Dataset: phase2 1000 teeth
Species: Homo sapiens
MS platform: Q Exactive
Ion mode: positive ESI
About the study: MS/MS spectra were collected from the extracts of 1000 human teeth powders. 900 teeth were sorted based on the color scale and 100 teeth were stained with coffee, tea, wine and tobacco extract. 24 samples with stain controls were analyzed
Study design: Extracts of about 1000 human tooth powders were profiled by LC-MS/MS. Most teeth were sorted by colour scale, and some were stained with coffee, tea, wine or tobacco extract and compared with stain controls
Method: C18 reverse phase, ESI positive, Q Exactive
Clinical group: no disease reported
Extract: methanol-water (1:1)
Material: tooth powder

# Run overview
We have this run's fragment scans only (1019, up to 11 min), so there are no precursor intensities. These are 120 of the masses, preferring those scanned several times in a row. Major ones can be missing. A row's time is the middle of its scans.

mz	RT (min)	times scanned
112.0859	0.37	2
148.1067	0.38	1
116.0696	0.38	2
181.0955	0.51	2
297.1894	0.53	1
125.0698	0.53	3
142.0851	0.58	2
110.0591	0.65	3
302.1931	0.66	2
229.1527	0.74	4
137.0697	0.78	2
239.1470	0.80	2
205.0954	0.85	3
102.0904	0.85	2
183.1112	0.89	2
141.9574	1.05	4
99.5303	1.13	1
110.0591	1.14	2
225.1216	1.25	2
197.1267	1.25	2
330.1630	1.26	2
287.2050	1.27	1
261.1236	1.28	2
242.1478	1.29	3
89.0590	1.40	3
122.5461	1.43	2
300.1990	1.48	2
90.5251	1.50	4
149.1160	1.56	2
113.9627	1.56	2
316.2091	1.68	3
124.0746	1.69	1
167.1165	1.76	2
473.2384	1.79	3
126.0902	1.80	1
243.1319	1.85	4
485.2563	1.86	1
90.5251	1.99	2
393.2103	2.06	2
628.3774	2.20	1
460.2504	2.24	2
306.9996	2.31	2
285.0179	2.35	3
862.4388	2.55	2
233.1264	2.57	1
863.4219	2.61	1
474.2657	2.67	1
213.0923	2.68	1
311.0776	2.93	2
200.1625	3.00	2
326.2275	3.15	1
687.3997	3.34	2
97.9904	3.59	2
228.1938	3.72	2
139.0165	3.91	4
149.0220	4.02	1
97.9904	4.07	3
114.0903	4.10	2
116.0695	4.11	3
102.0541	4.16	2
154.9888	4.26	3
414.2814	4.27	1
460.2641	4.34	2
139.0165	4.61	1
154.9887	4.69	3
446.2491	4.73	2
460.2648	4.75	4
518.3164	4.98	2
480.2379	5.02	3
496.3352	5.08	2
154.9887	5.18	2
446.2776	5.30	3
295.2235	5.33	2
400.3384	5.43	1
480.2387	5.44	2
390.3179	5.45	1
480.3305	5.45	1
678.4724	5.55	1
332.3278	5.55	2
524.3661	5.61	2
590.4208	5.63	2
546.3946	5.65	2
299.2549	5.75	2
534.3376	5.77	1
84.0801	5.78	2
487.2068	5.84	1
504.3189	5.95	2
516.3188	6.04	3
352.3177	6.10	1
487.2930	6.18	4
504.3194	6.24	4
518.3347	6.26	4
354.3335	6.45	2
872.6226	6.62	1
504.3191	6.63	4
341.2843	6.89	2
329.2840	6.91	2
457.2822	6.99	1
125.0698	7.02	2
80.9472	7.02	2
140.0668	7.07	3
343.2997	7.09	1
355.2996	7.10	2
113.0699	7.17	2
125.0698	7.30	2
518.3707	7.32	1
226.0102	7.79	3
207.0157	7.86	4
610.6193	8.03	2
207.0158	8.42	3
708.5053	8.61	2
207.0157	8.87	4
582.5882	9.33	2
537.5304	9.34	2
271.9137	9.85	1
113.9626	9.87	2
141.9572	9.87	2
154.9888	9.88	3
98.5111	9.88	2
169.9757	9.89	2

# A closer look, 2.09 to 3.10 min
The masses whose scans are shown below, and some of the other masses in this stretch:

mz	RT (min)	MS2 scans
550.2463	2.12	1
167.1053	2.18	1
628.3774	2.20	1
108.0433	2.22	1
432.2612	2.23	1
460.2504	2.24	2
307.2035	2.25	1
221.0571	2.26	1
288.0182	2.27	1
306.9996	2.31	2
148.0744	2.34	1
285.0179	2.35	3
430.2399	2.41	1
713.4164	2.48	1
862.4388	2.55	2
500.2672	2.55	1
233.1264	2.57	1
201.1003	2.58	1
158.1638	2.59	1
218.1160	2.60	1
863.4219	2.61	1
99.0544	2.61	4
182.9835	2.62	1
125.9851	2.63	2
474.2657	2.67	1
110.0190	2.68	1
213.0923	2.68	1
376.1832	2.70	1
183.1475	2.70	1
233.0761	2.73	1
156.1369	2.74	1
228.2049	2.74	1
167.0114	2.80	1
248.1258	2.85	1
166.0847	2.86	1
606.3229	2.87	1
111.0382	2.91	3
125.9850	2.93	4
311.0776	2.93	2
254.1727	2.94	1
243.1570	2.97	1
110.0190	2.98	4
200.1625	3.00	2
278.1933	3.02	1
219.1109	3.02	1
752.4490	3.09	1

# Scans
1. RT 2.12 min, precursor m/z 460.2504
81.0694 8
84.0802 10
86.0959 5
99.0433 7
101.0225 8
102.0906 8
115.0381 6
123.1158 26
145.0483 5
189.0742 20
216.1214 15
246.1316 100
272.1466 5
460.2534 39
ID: C22H38NO9+; most likely C22H37NO9 as [M+H]+. No structure assigned. Estimated probability 0.87.
Fragment ions: 460.2534 = precursor; 272.1466 = C13H22NO5+; 246.1316 = C11H20NO5+; 216.1214 = C10H18NO4+; 189.0742 = C8H13O5+; 145.0483 = C6H9O4+; 123.1158 = C9H15+; 115.0381 = C5H7O3+; 102.0906 = C5H12NO+; 101.0225 = C4H5O3+; 99.0433 = C5H7O2+; 86.0959 = C5H12N+; 84.0802 = C5H10N+; 81.0694 = C6H9+
Possible structures for C22H37NO9 [M+H]+ (probability): COC(=O)CCC(=O)OC1CC(C)(C)N(CCOC(=O)CCC(=O)OCCO)C(C)(C)C1 (in silico) (0.20); not listed (0.80)

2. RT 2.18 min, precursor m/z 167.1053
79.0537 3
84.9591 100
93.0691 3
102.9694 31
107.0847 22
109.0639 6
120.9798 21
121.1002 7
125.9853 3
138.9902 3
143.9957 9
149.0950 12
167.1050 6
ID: Tentative composition C10H15O2+. Some main peaks are unassigned, so the spectrum may be mixed.

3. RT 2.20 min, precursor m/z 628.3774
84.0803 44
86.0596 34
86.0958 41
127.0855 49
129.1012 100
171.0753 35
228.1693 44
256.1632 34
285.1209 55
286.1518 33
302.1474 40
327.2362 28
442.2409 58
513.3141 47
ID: C32H50N7O6+; most likely C32H49N7O6 as [M+H]+. No structure assigned. Estimated probability 0.93.
Fragment ions: 513.3141 = C27H41N6O4+; 442.2409 = C23H32N5O4+; 327.2362 = C16H31N4O3+; 302.1474 = C16H20N3O3+; 286.1518 = C16H20N3O2+; 285.1209 = C16H17N2O3+; 256.1632 = C12H22N3O3+; 228.1693 = C11H22N3O2+; 171.0753 = C7H11N2O3+; 129.1012 = C6H13N2O+; 127.0855 = C6H11N2O+; 86.0958 = C5H12N+; 86.0596 = C4H8NO+; 84.0803 = C5H10N+

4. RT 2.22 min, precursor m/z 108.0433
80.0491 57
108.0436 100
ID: C6H6NO+; most likely C6H5NO as [M+H]+. No structure assigned. Estimated probability 0.96.
Fragment ions: 108.0436 = precursor; 80.0491 = C5H6N+
Possible structures for C6H5NO [M+H]+ (probability): Pyridine-3-carbaldehyde, O=Cc1cccnc1 (0.18); Pyridine-2-carbaldehyde, O=Cc1ccccn1 (0.04); not listed (0.78)

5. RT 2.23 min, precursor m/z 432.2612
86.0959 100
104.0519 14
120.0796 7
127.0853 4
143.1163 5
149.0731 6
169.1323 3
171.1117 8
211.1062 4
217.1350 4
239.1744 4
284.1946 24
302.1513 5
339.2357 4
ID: Fragments with one fitting formula: 171.1117 C8H15N2O2+, 120.0796 C8H10N+, 86.0959 C5H12N+. Candidate ion formulas, none certain: C19H38N5O4S+ 0.17. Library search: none.

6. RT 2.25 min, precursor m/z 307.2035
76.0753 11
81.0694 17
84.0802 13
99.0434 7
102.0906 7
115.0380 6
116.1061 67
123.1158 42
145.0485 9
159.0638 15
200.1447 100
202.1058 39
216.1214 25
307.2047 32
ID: Fragments with one fitting formula: 123.1158 C9H15+, 116.1061 C6H14NO+, 102.0906 C5H12NO+, 99.0434 C5H7O2+, 84.0802 C5H10N+, 81.0694 C6H9+, 76.0753 C3H10NO+. Formula: undetermined. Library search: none.

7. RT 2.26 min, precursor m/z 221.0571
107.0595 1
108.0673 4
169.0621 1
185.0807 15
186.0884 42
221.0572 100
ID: C10H10ClN4+; most likely C10H9ClN4 as [M+H]+. No structure assigned. Estimated probability 0.98.
Fragment ions: 221.0572 = precursor; 186.0884 = C10H10N4+•; 185.0807 = C10H9N4+; 108.0673 = C6H8N2+•
Possible structures for C10H9ClN4 [M+H]+ (probability): 4-N-(6-chloropyridazin-3-yl)benzene-1,4-diamine, Nc1ccc(Nc2ccc(Cl)nn2)cc1 (0.23); 4-N-(5-chloropyrimidin-2-yl)benzene-1,4-diamine, Nc1ccc(Nc2ncc(Cl)cn2)cc1 (0.04); Nc1ccc(Nc2nccc(Cl)n2)cc1 (in silico) (0.03); not listed (0.70)

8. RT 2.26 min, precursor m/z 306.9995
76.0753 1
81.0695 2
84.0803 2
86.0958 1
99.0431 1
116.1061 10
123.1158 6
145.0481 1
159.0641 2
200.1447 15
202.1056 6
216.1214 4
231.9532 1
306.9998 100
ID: Ion formula C10H9ClN4NaO2S+; adduct and structure open. This ion alone may not settle the call.

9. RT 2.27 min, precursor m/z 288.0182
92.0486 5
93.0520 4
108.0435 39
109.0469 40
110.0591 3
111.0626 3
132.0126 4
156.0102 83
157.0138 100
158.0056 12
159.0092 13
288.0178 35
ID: [M+H]+ of C10H10ClN3O3S, probably Cc1onc(NS(=O)(=O)c2ccc(N)cc2)c1Cl. Estimated probability 0.73.
Fragment ions: 288.0178 = precursor; 159.0092 = C6H7O3S+; 156.0102 = C6H6NO2S+ (*S(=O)(=O)c1ccc(N)cc1); 108.0435 = C6H6NO+; 92.0486 = C6H6N+ (*c1ccc(N)cc1)
Possible structures for C10H10ClN3O3S [M+H]+ (probability): Cc1onc(NS(=O)(=O)c2ccc(N)cc2)c1Cl (0.73); not listed (0.27)

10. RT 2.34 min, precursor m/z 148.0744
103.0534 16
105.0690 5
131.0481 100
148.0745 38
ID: Ion formula C9H10NO+; adduct and structure open. Estimated probability 1.00. Likely class: Cinnamic acids and derivatives.
Fragment ions: 148.0745 = precursor; 131.0481 = C9H7O+; 105.0690 = C8H9+; 103.0534 = C8H7+

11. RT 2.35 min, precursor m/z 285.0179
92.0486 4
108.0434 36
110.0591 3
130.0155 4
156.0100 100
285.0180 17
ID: C10H9ClN4O2S, seen as [M+H]+. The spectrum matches Sulfachloropyridazine, Nc1ccc(S(=O)(=O)Nc2ccc(Cl)nn2)cc1 (MSI level 2). Compound class: Benzenoids > Benzene and substituted derivatives.
Fragment ions: 285.0180 = precursor; 156.0100 = C6H6NO2S+ (*S(=O)(=O)c1ccc(N)cc1); 130.0155 = C4H5ClN3+ (*Nc1ccc(Cl)nn1); 110.0591 = C6H8NO+; 108.0434 = C6H6NO+; 92.0486 = C6H6N+ (*c1ccc(N)cc1)

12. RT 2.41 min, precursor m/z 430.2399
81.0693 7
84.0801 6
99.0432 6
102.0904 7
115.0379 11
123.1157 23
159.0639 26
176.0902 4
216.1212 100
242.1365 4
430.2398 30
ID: Ion formula C21H36NO8+; adduct and structure open. Estimated probability 0.99. Likely class: Carboxylic acids and derivatives.
Fragment ions: 430.2398 = precursor; 242.1365 = C12H20NO4+; 216.1212 = C10H18NO4+; 176.0902 = C7H14NO4+; 159.0639 = C7H11O4+; 123.1157 = C9H15+; 115.0379 = C5H7O3+; 102.0904 = C5H12NO+; 99.0432 = C5H7O2+; 84.0801 = C5H10N+; 81.0693 = C6H9+

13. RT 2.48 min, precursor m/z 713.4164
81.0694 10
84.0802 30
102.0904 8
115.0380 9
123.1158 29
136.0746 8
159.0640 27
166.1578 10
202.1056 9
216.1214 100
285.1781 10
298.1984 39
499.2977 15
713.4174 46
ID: Tentative composition C36H61N2O12+. Estimated probability 0.67.
Fragment ions: 713.4174 = precursor; 499.2977 = C25H43N2O8+; 298.1984 = C16H28NO4+; 285.1781 = C14H25N2O4+; 216.1214 = C10H18NO4+; 202.1056 = C9H16NO4+; 166.1578 = C11H20N+; 159.0640 = C7H11O4+; 136.0746 = C8H10NO+; 123.1158 = C9H15+; 115.0380 = C5H7O3+; 102.0904 = C5H12NO+; 84.0802 = C5H10N+; 81.0694 = C6H9+

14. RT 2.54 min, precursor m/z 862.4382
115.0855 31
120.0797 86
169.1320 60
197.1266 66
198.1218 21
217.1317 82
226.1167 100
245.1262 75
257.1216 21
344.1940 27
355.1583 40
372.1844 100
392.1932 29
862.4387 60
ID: C43H60N9O10+; most likely C43H59N9O10 as [M+H]+. No structure assigned. Estimated probability 0.94.
Fragment ions: 862.4387 = precursor; 392.1932 = C23H26N3O3+; 344.1940 = C19H26N3O3+; 245.1262 = C14H17N2O2+; 226.1167 = C10H16N3O3+; 217.1317 = C13H17N2O+; 198.1218 = C9H16N3O2+; 197.1266 = C10H17N2O2+; 169.1320 = C9H17N2O+; 120.0797 = C8H10N+; 115.0855 = C5H11N2O+
Possible structures for C43H59N9O10 [M+H]+ (probability): CC(C)C(N)C(=O)N1CCCC1C(=O)NC(Cc1ccccc1)C(=O)NC(Cc1ccccc1)C(=O)N1CCCC1C(=O)NC(CCC(N)=O)C(=O)NC(CCC(N)=O)C(=O)O (in silico) (0.21); not listed (0.79)

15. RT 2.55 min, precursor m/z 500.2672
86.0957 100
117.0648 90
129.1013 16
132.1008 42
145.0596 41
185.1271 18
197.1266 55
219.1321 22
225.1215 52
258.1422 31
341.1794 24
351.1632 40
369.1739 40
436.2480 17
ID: C22H38N5O8+; most likely C22H37N5O8 as [M+H]+. No structure assigned. Estimated probability 0.99. Likely class: Polypeptides.
Fragment ions: 369.1739 = C16H25N4O6+; 351.1632 = C16H23N4O5+; 341.1794 = C15H25N4O5+; 258.1422 = C11H20N3O4+; 225.1215 = C11H17N2O3+; 219.1321 = C9H19N2O4+; 197.1266 = C10H17N2O2+; 185.1271 = C9H17N2O2+; 145.0596 = C5H9N2O3+; 132.1008 = C6H14NO2+; 129.1013 = C6H13N2O+; 117.0648 = C4H9N2O2+; 86.0957 = C5H12N+

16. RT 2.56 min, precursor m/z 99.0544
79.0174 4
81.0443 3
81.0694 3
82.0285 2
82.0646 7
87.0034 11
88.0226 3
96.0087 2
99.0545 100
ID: C4H7N2O+; most likely C4H6N2O as [M+H]+. No structure assigned.

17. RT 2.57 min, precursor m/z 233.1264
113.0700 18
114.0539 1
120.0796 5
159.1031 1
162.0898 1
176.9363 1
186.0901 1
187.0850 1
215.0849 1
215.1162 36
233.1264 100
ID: C13H17N2O2+; most likely C13H16N2O2 as [M+H]+. No structure assigned. Estimated probability 0.73.
Fragment ions: 233.1264 = precursor; 215.1162 = C13H15N2O+; 120.0796 = C8H10N+; 113.0700 = C5H9N2O+

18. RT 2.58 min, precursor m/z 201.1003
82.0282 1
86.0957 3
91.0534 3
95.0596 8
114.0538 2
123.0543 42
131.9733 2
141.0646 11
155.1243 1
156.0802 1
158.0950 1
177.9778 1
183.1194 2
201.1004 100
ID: C12H13N2O+; most likely C12H12N2O as [M+H]+. No structure assigned. Estimated probability 0.99.
Fragment ions: 201.1004 = precursor; 123.0543 = C6H7N2O+; 95.0596 = C5H7N2+; 91.0534 = C7H7+
Possible structures for C12H12N2O [M+H]+ (probability): 3-benzyl-5-methyl-1H-pyrazin-2-one, Cc1c[nH]c(=O)c(Cc2ccccc2)n1 (0.14); 5-benzyl-3-methyl-1H-pyridazin-6-one, Cc1cc(Cc2ccccc2)c(=O)[nH]n1 (0.06); not listed (0.80)

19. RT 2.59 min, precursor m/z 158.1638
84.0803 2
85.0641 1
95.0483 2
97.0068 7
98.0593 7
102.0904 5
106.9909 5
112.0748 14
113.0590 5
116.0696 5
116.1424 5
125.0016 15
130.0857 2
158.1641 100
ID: Fragments with one fitting formula: 116.1424 C7H18N+, 84.0803 C5H10N+. Formula: undetermined. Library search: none.

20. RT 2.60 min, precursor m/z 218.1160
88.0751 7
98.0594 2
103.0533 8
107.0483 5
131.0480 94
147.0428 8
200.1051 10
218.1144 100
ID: C13H16NO2+; most likely C13H15NO2 as [M+H]+. No structure assigned. Estimated probability 0.74.
Fragment ions: 218.1144 = precursor; 200.1051 = C13H14NO+; 147.0428 = C9H7O2+; 131.0480 = C9H7O+; 107.0483 = C7H7O+; 103.0533 = C8H7+; 88.0751 = C4H10NO+
Possible structures for C13H15NO2 [M+H]+ (probability): 1-morpholin-4-yl-3-phenylprop-2-en-1-one, O=C(C=Cc1ccccc1)N1CCOCC1 (0.45); not listed (0.55)

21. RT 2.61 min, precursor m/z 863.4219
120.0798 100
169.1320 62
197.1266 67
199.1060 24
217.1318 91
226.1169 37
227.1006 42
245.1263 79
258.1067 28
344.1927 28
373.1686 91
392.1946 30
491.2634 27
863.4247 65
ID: C43H59N8O11+; most likely C43H58N8O11 as [M+H]+. No structure assigned. Estimated probability 0.97. Likely class: Peptidomimetics.
Fragment ions: 863.4247 = precursor; 258.1067 = C10H16N3O5+; 245.1263 = C14H17N2O2+; 227.1006 = C10H15N2O4+; 226.1169 = C10H16N3O3+; 217.1318 = C13H17N2O+; 199.1060 = C9H15N2O3+; 197.1266 = C10H17N2O2+; 169.1320 = C9H17N2O+; 120.0798 = C8H10N+

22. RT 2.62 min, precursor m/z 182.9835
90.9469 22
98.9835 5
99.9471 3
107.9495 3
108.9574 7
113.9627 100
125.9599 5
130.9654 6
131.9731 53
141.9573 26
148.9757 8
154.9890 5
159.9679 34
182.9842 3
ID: Reads as inorganic or metal-containing ion. Estimated probability 0.80.

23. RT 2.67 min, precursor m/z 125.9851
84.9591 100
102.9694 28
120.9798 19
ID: Likely calcium adduct ion: CaC3H4NO2+. Estimated probability 0.65.

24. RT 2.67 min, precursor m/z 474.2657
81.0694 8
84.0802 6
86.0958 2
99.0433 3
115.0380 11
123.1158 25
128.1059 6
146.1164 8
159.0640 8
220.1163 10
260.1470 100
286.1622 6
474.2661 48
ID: C23H40NO9+; most likely C23H39NO9 as [M+H]+. No structure assigned. Estimated probability 0.94.
Fragment ions: 474.2661 = precursor; 286.1622 = C14H24NO5+; 260.1470 = C12H22NO5+; 220.1163 = C9H18NO5+; 159.0640 = C7H11O4+; 146.1164 = C7H16NO2+; 128.1059 = C7H14NO+; 123.1158 = C9H15+; 115.0380 = C5H7O3+; 84.0802 = C5H10N+; 81.0694 = C6H9+
Possible structures for C23H39NO9 [M+H]+ (probability): COC(=O)CCC(=O)OCCOCCN1C(C)(C)CC(OC(=O)CCC(=O)OC)CC1(C)C (in silico) (0.22); not listed (0.78)

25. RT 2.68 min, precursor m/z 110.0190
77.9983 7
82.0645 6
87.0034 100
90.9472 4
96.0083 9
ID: Reads as inorganic or metal-containing ion. This scan alone may not settle the call. Estimated probability 0.90.

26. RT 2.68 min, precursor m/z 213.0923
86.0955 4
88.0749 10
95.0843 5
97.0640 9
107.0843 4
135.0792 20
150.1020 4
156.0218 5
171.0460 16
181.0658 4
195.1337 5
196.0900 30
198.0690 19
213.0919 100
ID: Mass differences fit CH4O to 181.0658, C3H6 to 171.0460. Fragments with one fitting formula: 135.0792 C9H11O+, 107.0843 C8H11+, 97.0640 C6H9O+, 95.0843 C7H11+. Formula: undetermined. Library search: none.

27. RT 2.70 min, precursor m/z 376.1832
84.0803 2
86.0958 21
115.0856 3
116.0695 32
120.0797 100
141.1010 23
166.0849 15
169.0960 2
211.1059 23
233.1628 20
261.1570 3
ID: Tentative composition C19H26N3O5+. Estimated probability 0.64.
Fragment ions: 233.1628 = C14H21N2O+; 211.1059 = C10H15N2O3+; 166.0849 = C9H12NO2+; 141.1010 = C7H13N2O+; 120.0797 = C8H10N+; 116.0695 = C5H10NO2+; 86.0958 = C5H12N+

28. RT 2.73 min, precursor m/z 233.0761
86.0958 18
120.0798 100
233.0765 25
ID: Candidate ion formulas, none certain: C9H17N2OS2+ 0.15. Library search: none.

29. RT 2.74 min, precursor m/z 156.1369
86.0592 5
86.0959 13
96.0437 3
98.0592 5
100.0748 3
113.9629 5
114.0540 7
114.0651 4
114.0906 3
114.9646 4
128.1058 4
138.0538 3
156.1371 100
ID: Tentative composition C9H18NO+. Estimated probability 0.65.
Fragment ions: 156.1371 = precursor; 128.1058 = C7H14NO+; 114.0906 = C6H12NO+; 100.0748 = C5H10NO+; 98.0592 = C5H8NO+; 86.0959 = C5H12N+; 86.0592 = C4H8NO+

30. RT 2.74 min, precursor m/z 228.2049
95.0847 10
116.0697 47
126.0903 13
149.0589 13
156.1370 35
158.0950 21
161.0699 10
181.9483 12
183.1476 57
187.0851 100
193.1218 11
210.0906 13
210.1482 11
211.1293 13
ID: Tentative composition C12H26N3O+. This scan alone may not settle the call.

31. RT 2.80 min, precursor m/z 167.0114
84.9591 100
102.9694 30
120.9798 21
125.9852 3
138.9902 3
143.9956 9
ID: Reads as inorganic or metal-containing ion. Estimated probability 0.80.

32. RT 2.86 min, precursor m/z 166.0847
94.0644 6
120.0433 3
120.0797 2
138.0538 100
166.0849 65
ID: Tentatively benzocaine, CCOC(=O)c1ccc(N)cc1 (C9H11NO2, [M+H]+). Estimated probability 0.67.
Fragment ions: 166.0849 = precursor; 138.0538 = C7H8NO2+; 94.0644 = C6H8N+
Possible structures for C9H11NO2 [M+H]+ (probability): benzocaine, CCOC(=O)c1ccc(N)cc1 (0.67); Ethyl 3-aminobenzoate, CCOC(=O)c1cccc(N)c1 (0.10); not listed (0.23)

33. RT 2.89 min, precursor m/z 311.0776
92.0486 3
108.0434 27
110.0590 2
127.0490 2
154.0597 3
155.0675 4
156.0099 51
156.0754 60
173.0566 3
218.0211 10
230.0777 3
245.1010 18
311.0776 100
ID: [M+H]+ of C12H14N4O4S, probably Sulfadimethoxine, COc1cc(NS(=O)(=O)c2ccc(N)cc2)nc(OC)n1. Estimated probability 0.79. Likely class: Benzene and substituted derivatives.
Fragment ions: 311.0776 = precursor; 245.1010 = C12H13N4O2+; 218.0211 = C6H8N3O4S+ (*S(=O)(=O)Nc1cc(OC)nc(OC)n1); 156.0754 = C6H10N3O2+ (*Nc1cc(OC)nc(OC)n1); 156.0099 = C6H6NO2S+ (*S(=O)(=O)c1ccc(N)cc1); 154.0597 = C6H8N3O2+ (*Nc1cc(OC)nc(OC)n1); 108.0434 = C6H6NO+; 92.0486 = C6H6N+ (*c1ccc(N)cc1)
Possible structures for C12H14N4O4S [M+H]+ (probability): Sulfadimethoxine, COc1cc(NS(=O)(=O)c2ccc(N)cc2)nc(OC)n1 (0.79); sulphamoprine, COc1cc(OC)nc(NS(=O)(=O)c2ccc(N)cc2)n1 (0.09); Sulfadoxine, COc1ncnc(NS(=O)(=O)c2ccc(N)cc2)c1OC (0.05); not listed (0.07)

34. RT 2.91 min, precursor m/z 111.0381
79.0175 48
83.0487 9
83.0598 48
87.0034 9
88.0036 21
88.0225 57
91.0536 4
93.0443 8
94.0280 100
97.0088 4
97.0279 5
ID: Formula: undetermined. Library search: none.

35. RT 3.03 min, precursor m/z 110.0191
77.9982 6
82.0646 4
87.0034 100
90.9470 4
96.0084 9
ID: Reads as inorganic or metal-containing ion. Estimated probability 0.92.

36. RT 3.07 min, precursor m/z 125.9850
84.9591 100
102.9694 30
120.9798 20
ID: Likely calcium adduct ion: CaC3H4NO2+. Estimated probability 0.65.

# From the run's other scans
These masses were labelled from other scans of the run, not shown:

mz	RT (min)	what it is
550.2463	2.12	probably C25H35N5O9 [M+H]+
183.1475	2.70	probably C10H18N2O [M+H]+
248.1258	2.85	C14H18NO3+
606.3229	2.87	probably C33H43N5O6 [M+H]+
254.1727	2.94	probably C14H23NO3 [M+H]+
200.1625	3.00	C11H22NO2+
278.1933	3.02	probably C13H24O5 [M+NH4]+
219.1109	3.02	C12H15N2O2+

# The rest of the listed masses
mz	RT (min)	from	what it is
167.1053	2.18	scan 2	tentatively C10H15O2+ (the spectrum may be mixed)
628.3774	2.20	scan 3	probably C32H49N7O6 [M+H]+
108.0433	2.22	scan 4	probably C6H5NO [M+H]+
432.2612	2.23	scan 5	unlabelled
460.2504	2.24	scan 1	probably C22H37NO9 [M+H]+
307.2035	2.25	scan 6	unlabelled
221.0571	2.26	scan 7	probably C10H9ClN4 [M+H]+
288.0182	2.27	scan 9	likely Cc1onc(NS(=O)(=O)c2ccc(N)cc2)c1Cl, C10H10ClN3O3S [M+H]+, often an added standard
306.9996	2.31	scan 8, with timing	probably [M+Na]+ of the molecule that gives 285.0179 (putatively Sulfachloropyridazine), often an added standard
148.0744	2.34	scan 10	C9H10NO+
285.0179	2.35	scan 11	putatively Sulfachloropyridazine, C10H9ClN4O2S [M+H]+, often an added standard
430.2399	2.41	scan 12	C21H36NO8+
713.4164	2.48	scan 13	tentatively C36H61N2O12+
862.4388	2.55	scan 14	probably C43H59N9O10 [M+H]+
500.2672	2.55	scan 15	probably C22H37N5O8 [M+H]+
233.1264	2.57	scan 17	probably C13H16N2O2 [M+H]+
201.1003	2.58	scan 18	probably C12H12N2O [M+H]+
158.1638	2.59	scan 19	unlabelled
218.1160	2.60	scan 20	probably C13H15NO2 [M+H]+
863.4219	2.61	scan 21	probably C43H58N8O11 [M+H]+
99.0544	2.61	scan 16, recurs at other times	probably C4H6N2O [M+H]+ (perhaps background, or a peak's tail)
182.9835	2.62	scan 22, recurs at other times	probably an inorganic or metal-containing ion (perhaps background, or a peak's tail)
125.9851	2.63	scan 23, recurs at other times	probably a calcium adduct ion (perhaps background, or a peak's tail)
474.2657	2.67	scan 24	probably C23H39NO9 [M+H]+
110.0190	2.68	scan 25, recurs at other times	probably an inorganic or metal-containing ion (perhaps background, or a peak's tail)
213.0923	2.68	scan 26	unlabelled
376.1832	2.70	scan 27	tentatively C19H26N3O5+
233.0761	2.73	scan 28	unlabelled
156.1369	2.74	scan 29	tentatively C9H18NO+
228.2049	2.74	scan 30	tentatively C12H26N3O+
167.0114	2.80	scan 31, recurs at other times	probably an inorganic or metal-containing ion (perhaps background, or a peak's tail)
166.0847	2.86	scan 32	tentatively benzocaine, C9H11NO2 [M+H]+
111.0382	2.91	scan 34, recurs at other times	unlabelled (perhaps background, or a peak's tail)
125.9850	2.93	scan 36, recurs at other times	probably a calcium adduct ion (perhaps background, or a peak's tail)
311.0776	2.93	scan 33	likely Sulfadimethoxine, C12H14N4O4S [M+H]+, often an added standard
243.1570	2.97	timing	probably [M+H-H2O]+ of the molecule that gives 278.1933 (C13H24O5)
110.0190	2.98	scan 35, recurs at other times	probably an inorganic or metal-containing ion (perhaps background, or a peak's tail)
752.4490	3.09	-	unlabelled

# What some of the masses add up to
- At 2.35 min, 2 masses probably come from one molecule, putatively Sulfachloropyridazine (C10H9ClN4O2S), often an added standard: 285.0179 [M+H]+ and 306.9996 [M+Na]+.
- At 3.02 min, 2 masses probably come from one molecule, C13H24O5: 278.1933 [M+NH4]+ and 243.1570 [M+H-H2O]+.